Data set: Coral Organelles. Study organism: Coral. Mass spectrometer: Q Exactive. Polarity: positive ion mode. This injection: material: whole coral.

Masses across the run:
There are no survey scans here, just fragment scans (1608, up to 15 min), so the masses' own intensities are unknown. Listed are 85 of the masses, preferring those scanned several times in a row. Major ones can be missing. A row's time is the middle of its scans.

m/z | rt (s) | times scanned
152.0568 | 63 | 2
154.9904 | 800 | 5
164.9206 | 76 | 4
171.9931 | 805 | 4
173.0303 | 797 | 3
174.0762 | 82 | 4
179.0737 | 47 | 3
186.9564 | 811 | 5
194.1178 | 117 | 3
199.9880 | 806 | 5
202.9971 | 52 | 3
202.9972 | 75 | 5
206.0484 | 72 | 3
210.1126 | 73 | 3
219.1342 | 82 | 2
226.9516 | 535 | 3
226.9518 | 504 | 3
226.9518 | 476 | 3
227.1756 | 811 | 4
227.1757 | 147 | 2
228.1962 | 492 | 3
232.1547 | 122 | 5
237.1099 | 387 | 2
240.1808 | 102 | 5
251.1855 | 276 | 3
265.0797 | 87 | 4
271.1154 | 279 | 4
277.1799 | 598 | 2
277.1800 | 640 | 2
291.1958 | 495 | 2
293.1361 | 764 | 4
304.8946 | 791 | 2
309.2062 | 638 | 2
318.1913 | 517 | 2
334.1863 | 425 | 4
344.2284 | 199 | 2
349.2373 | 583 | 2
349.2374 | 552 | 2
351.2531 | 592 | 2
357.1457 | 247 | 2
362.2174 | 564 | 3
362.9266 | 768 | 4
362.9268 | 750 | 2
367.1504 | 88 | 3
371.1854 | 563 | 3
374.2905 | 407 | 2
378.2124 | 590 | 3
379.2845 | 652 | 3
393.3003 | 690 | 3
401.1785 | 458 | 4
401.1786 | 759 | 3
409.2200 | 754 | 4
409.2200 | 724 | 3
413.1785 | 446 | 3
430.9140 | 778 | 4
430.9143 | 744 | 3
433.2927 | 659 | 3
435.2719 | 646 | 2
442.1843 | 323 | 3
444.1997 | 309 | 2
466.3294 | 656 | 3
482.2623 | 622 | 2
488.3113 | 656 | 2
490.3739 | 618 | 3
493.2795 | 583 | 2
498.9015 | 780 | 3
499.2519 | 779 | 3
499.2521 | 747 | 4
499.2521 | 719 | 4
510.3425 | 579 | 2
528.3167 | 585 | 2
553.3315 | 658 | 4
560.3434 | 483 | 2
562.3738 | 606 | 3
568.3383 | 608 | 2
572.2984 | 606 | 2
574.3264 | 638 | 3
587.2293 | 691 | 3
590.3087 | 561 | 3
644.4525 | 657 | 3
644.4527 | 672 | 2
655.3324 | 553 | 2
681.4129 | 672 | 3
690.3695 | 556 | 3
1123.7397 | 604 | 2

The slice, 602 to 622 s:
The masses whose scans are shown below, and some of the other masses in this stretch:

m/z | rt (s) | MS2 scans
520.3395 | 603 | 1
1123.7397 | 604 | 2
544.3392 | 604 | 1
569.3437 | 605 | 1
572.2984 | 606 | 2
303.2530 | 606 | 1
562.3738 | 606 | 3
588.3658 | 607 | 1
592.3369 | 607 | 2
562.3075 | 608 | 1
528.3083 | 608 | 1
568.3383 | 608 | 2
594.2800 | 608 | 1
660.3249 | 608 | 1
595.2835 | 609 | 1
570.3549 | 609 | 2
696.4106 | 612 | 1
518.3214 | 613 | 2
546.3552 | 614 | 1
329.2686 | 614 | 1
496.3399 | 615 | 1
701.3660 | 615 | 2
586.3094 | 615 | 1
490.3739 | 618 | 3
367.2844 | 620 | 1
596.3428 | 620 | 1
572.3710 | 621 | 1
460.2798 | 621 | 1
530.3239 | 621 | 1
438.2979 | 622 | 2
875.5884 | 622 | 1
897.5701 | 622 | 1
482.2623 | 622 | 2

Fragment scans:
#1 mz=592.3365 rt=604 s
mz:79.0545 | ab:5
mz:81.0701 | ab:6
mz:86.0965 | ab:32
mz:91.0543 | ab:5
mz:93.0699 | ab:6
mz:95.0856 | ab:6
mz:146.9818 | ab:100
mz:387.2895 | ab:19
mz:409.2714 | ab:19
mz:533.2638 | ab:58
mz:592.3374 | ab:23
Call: Likely the lipid LPC 22:5 (C30H52NO7P, [M+Na]+). (p = 0.81).
Fragment ions: 79.0545 C6H7+; 81.0701 C6H9+; 86.0965 C5H12N+; 91.0543 C7H7+; 93.0699 C7H9+; 95.0856 C7H11+; 146.9818 C2H5NaO4P+; 387.2895 C25H39O3+; 533.2638 C27H43NaO7P+; 592.3374 C30H52NNaO7P+ (precursor)

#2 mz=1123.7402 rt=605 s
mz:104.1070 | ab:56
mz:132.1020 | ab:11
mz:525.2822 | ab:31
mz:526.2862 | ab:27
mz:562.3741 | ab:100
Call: Ion formula probably C64H103N2O14+. This ion alone may not settle the call. Much of the strong signal is not assigned to this ion.

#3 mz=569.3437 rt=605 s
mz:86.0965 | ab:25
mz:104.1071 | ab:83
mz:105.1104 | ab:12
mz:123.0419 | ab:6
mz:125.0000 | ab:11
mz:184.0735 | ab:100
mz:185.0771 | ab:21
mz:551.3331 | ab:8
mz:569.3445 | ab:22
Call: Likely the lipid LPC 22:6 (C30H50NO7P, [M+H]+). The selected precursor is its M+1 isotope peak. (p = 0.75)

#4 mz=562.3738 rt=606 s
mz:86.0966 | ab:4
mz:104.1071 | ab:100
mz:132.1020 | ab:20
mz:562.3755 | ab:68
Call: [M+H]+ of C32H51NO7; a weak lead is LDGCC 22:6, CCC=CCC=CCC=CCC=CCC=CCC=CCCC(=O)OCC(O)COC(OCC[N+](C)(C)C)C(=O)[O-] or something close to it. (p = 0.67).
Fragment ions: 86.0966 C5H12N+; 104.1071 C5H14NO+; 132.1020 C6H14NO2+; 562.3755 C32H52NO7+ (precursor)

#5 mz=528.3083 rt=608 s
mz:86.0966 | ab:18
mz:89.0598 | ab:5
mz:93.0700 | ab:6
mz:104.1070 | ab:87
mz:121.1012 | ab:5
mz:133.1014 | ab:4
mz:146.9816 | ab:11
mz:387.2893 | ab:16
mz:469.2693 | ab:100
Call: Neutral losses: C2H8NO4P to 387.2893. By mass alone: 104.1070 C5H14NO+, 93.0700 C7H9+, 89.0598 C4H9O2+, 86.0966 C5H12N+. Often a marker: 104.1070 (choline), 86.0966 (leucine or isoleucine immonium); isomers are possible.

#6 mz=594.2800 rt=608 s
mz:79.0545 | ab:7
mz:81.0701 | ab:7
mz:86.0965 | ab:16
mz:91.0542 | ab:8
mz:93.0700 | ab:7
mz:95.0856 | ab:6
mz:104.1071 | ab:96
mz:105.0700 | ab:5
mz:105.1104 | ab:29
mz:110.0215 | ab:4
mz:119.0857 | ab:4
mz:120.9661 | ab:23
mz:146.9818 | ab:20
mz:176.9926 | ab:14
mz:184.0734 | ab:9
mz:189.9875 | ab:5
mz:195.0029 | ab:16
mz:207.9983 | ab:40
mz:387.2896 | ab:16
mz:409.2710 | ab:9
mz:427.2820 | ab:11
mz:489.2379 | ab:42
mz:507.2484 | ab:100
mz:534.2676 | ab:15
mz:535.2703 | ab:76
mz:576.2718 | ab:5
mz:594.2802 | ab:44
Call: Formula candidates: C28H46NNaO9P+, score 0.16. By mass alone: 105.0700 C8H9+, 104.1071 C5H14NO+, 95.0856 C7H11+, 93.0700 C7H9+, 91.0542 C7H7+, 86.0965 C5H12N+, 81.0701 C6H9+, 79.0545 C6H7+. Often a marker: 104.1071 (choline); isomers are possible.

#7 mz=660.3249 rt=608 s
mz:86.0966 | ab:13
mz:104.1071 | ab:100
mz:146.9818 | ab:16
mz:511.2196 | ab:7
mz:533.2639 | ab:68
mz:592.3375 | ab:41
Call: Formula candidates: C26H57NNaO12P2+, score 0.19. By mass alone: 104.1071 C5H14NO+, 86.0966 C5H12N+. Often a marker: 104.1071 (choline); isomers are possible.

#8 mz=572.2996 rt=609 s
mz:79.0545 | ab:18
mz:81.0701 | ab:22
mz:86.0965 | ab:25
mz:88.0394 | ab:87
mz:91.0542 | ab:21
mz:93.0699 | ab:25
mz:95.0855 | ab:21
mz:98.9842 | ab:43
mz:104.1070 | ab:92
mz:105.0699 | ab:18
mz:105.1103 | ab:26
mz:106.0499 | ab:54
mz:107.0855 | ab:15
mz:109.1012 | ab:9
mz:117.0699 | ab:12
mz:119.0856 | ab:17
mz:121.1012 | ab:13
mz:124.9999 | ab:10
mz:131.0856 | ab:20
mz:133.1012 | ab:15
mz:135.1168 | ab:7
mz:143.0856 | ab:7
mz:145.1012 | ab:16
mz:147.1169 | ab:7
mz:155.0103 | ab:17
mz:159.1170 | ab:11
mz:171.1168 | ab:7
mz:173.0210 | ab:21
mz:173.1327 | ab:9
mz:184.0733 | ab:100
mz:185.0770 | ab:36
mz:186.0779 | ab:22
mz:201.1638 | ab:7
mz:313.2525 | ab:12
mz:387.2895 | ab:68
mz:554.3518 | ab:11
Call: A weak lead: LPS 22:5, C28H46NO9P, [M+H]+. (p = 0.64).
Fragment ions: 79.0545 C6H7+; 81.0701 C6H9+; 86.0965 C5H12N+; 88.0394 C3H6NO2+; 91.0542 C7H7+; 93.0699 C7H9+; 95.0855 C7H11+; 98.9842 H4O4P+; 104.1070 C5H14NO+; 105.0699 C8H9+; 106.0499 C3H8NO3+; 107.0855 C8H11+; 109.1012 C8H13+; 117.0699 C9H9+; 119.0856 C9H11+; 121.1012 C9H13+; 124.9999 C2H6O4P+; 131.0856 C10H11+; 133.1012 C10H13+; 135.1168 C10H15+; 143.0856 C11H11+; 145.1012 C11H13+; 147.1169 C11H15+; 155.0103 C3H8O5P+; 159.1170 C12H15+; 171.1168 C13H15+; 173.0210 C3H10O6P+; 173.1327 C13H17+; 184.0733 C5H15NO4P+; 201.1638 C15H21+; 313.2525 C22H33O+; 387.2895 C25H39O3+

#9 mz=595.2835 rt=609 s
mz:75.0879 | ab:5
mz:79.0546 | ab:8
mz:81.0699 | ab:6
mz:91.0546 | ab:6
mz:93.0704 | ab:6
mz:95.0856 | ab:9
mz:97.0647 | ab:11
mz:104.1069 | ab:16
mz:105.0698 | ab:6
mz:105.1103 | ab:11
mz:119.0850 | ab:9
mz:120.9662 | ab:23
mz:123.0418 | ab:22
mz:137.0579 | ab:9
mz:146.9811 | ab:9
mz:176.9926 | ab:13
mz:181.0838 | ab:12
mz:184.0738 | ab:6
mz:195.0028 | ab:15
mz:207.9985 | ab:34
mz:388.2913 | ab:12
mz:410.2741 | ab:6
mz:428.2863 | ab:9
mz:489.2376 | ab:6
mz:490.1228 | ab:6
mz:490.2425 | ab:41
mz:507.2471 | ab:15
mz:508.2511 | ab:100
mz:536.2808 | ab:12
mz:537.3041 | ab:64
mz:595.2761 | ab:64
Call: By mass alone: 119.0850 C9H11+, 105.0698 C8H9+, 104.1069 C5H14NO+, 97.0647 C6H9O+, 95.0856 C7H11+, 93.0704 C7H9+, 91.0546 C7H7+, 81.0699 C6H9+, 79.0546 C6H7+. Often a marker: 104.1069 (choline); isomers are possible.

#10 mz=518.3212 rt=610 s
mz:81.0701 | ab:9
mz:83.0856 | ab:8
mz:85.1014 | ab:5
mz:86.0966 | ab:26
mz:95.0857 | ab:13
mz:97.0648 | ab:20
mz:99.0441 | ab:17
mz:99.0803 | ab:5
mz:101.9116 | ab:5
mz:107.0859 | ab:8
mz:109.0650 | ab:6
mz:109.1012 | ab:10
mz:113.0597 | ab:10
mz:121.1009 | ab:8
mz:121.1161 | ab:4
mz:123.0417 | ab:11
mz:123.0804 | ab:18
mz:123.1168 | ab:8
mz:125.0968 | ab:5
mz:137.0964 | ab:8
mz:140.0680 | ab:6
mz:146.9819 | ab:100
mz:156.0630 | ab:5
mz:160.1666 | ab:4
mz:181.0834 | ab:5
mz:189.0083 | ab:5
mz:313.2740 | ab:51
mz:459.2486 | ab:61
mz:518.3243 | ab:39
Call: [M+Na]+ of LPC 16:0, C24H50NO7P. (p = 0.91).
Fragment ions: 81.0701 C6H9+; 83.0856 C6H11+; 85.1014 C6H13+; 86.0966 C5H12N+; 95.0857 C7H11+; 97.0648 C6H9O+; 99.0441 C5H7O2+; 99.0803 C6H11O+; 107.0859 C8H11+; 109.0650 C7H9O+; 109.1012 C8H13+; 113.0597 C6H9O2+; 121.1009 C9H13+; 123.0417 C5H8NaO2+; 123.0804 C8H11O+; 123.1168 C9H15+; 125.0968 C8H13O+; 137.0964 C9H13O+; 140.0680 C5H11NNaO2+; 146.9819 C2H5NaO4P+; 156.0630 C5H11NNaO3+; 181.0834 C8H14NaO3+; 313.2740 C19H37O3+; 459.2486 C21H41NaO7P+; 518.3243 C24H50NNaO7P+ (precursor)

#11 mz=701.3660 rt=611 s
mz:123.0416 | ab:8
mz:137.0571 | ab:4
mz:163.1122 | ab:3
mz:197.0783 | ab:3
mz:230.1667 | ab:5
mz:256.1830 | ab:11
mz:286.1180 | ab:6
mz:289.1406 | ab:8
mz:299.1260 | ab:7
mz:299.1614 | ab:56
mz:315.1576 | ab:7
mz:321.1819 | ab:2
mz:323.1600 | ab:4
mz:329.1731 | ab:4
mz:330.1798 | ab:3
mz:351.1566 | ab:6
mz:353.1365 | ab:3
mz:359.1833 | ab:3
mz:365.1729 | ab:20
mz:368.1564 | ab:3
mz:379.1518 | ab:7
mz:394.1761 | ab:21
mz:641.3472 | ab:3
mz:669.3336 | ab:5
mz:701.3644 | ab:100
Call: Formula candidates: C41H48F3N4O3+, score 0.41; C40H54NaO9+, score 0.24. By mass alone: 163.1122 C11H15O+.

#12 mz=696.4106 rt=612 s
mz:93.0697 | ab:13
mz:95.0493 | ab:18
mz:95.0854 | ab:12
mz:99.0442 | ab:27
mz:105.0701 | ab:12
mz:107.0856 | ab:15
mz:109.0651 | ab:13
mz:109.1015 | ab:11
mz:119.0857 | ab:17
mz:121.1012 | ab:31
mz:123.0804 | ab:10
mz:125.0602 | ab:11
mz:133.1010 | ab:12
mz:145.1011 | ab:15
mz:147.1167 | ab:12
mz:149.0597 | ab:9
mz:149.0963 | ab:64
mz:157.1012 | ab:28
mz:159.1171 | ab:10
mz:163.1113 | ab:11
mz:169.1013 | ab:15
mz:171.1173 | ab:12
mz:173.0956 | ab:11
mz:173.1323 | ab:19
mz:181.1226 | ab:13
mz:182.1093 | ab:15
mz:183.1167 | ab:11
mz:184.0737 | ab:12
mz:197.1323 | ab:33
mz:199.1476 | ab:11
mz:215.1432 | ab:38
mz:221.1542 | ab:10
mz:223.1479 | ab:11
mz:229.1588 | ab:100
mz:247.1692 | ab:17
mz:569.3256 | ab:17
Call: Formula candidates: C40H58NO9+, score 0.62. Top candidate: [M+H]+ of C40H57NO9. Assuming C40H58NO9+: peaks explained: 569.3256 C37H45O5+, 247.1692 C16H23O2+, 229.1588 C16H21O+, 223.1479 C17H19+, 221.1542 C14H21O2+, 215.1432 C15H19O+, 199.1476 C15H19+, 197.1323 C15H17+, 183.1167 C14H15+, 181.1226 C11H17O2+, 173.1323 C13H17+, 173.0956 C12H13O+, 171.1173 C13H15+, 169.1013 C13H13+, 163.1113 C11H15O+, 159.1171 C12H15+, 157.1012 C12H13+, 149.0963 C10H13O+, 149.0597 C9H9O2+, 147.1167 C11H15+, 145.1011 C11H13+, 133.1010 C10H13+, 125.0602 C7H9O2+, 123.0804 C8H11O+, 121.1012 C9H13+, 119.0857 C9H11+, 109.1015 C8H13+, 109.0651 C7H9O+, 107.0856 C8H11+, 105.0701 C8H9+, 99.0442 C5H7O2+, 95.0854 C7H11+, 95.0493 C6H7O+, 93.0697 C7H9+.

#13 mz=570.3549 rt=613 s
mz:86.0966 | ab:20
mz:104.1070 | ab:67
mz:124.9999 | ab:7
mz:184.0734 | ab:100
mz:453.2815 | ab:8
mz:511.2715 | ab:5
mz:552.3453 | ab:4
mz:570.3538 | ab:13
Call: Elutes with scan 1, and together they fit one molecule, C30H52NO7P, as [M+Na]+ there and [M+H]+ here. Lipid: LPC 22:5 (C30H52NO7P, [M+H]+).
Fragment ions: 86.0966 C5H12N+; 104.1070 C5H14NO+; 124.9999 C2H6O4P+; 184.0734 C5H15NO4P+; 552.3453 C30H51NO6P+; 570.3538 C30H53NO7P+ (precursor)

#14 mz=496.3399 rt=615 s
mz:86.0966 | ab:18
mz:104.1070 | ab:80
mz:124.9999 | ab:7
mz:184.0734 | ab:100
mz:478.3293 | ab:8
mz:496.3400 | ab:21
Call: Comes out with scan 10, and the two masses fit one molecule, C24H50NO7P, as [M+Na]+ there and [M+H]+ here. [M+H]+ of LPC 16:0, C24H50NO7P (rule-based lipid annotation). The spectrum gives chain length, not branching or attachment site.
Fragment ions: 86.0966 C5H12N+; 104.1070 C5H14NO+; 124.9999 C2H6O4P+; 184.0734 C5H15NO4P+; 478.3293 C24H49NO6P+; 496.3400 C24H51NO7P+ (precursor)

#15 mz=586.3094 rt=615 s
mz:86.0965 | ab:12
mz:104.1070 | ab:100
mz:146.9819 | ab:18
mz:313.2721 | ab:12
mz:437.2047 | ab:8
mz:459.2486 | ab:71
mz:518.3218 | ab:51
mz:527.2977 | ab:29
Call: By mass alone: 104.1070 C5H14NO+, 86.0965 C5H12N+. Often a marker: 104.1070 (choline); isomers are possible.

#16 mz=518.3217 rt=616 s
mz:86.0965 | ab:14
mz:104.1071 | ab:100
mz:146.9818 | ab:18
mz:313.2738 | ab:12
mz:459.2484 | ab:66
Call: [M+Na]+ of LPC 16:0, C24H50NO7P; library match, given at the level the spectrum supports.
Fragment ions: 86.0965 C5H12N+; 104.1071 C5H14NO+; 146.9818 C2H5NaO4P+; 313.2738 C19H37O3+; 459.2484 C21H41NaO7P+

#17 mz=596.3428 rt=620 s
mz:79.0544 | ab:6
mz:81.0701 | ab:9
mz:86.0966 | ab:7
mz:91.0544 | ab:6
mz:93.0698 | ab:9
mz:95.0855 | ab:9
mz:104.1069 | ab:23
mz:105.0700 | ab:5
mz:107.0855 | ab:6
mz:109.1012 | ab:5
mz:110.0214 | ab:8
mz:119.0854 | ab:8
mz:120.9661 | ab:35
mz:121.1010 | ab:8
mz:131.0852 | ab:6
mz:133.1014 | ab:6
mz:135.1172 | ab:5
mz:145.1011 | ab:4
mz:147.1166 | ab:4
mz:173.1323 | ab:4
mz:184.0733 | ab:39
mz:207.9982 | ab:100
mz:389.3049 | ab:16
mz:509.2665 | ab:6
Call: By mass alone: 133.1014 C10H13+, 131.0852 C10H11+, 121.1010 C9H13+, 119.0854 C9H11+, 107.0855 C8H11+, 105.0700 C8H9+, 104.1069 C5H14NO+, 95.0855 C7H11+, 93.0698 C7H9+, 91.0544 C7H7+, 86.0966 C5H12N+, 81.0701 C6H9+, 79.0544 C6H7+. Often a marker: 104.1069 (choline); isomers are possible.

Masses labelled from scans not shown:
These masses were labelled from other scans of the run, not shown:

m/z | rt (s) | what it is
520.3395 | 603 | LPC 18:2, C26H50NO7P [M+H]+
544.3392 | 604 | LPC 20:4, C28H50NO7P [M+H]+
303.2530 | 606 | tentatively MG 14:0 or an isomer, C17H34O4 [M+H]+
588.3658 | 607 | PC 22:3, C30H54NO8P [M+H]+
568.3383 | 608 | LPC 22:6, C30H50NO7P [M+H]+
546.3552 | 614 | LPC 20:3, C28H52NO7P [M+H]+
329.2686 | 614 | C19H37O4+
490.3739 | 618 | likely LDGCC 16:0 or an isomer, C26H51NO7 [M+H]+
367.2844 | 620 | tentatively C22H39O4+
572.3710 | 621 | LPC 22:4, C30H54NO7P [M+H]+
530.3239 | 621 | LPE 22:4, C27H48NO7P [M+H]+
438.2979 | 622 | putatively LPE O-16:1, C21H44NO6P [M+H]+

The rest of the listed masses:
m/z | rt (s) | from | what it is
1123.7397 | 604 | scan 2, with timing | probably [2M+H]+ of the molecule that gives 562.3738 (tentatively LDGCC 22:6 or an isomer)
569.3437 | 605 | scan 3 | perhaps an isotope peak of C30H51NO7P+
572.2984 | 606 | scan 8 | tentatively LPS 22:5, C28H46NO9P [M+H]+
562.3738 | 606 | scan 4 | tentatively LDGCC 22:6 or an isomer, C32H51NO7 [M+H]+
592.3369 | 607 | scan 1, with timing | probably [M+Na]+ of the molecule that gives 570.3549 (LPC 22:5)
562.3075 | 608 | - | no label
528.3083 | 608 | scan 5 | no label
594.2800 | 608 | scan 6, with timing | probably [M+Na]+ of the molecule that gives 572.2984 (tentatively LPS 22:5)
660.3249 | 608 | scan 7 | no label
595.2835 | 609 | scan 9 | no label
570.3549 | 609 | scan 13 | LPC 22:5, C30H52NO7P [M+H]+
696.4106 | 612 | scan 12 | no label
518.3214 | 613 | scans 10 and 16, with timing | probably [M+Na]+ of the molecule that gives 496.3399 (LPC 16:0)
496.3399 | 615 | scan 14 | LPC 16:0, C24H50NO7P [M+H]+
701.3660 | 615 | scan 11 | no label
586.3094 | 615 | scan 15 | no label
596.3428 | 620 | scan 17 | no label
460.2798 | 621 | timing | probably [M+Na]+ of the molecule that gives 438.2979 (putatively LPE O-16:1)
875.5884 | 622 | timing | probably [2M+H]+ of the molecule that gives 438.2979 (putatively LPE O-16:1)
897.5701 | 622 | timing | probably [2M+Na]+ of the molecule that gives 438.2979 (putatively LPE O-16:1)
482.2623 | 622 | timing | probably [M+2Na-H]+ of the molecule that gives 438.2979 (putatively LPE O-16:1)

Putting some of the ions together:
- At 606 s, 2 masses probably come from one molecule, tentatively LPS 22:5 (C28H46NO9P): 572.2984 [M+H]+ and 594.2800 [M+Na]+.
- At 606 s, 2 masses probably come from one molecule, tentatively LDGCC 22:6 or an isomer (C32H51NO7): 562.3738 [M+H]+ and 1123.7397 [2M+H]+.
- At 609 s, 2 masses probably come from one molecule, LPC 22:5 (C30H52NO7P): 570.3549 [M+H]+ and 592.3369 [M+Na]+.
- At 615 s, 2 masses probably come from one molecule, LPC 16:0 (C24H50NO7P): 496.3399 [M+H]+ and 518.3214 [M+Na]+.
- At 622 s, 5 masses probably come from one molecule, putatively LPE O-16:1 (C21H44NO6P): 438.2979 [M+H]+, 460.2798 [M+Na]+, 482.2623 [M+2Na-H]+, 875.5884 [2M+H]+ and 897.5701 [2M+Na]+.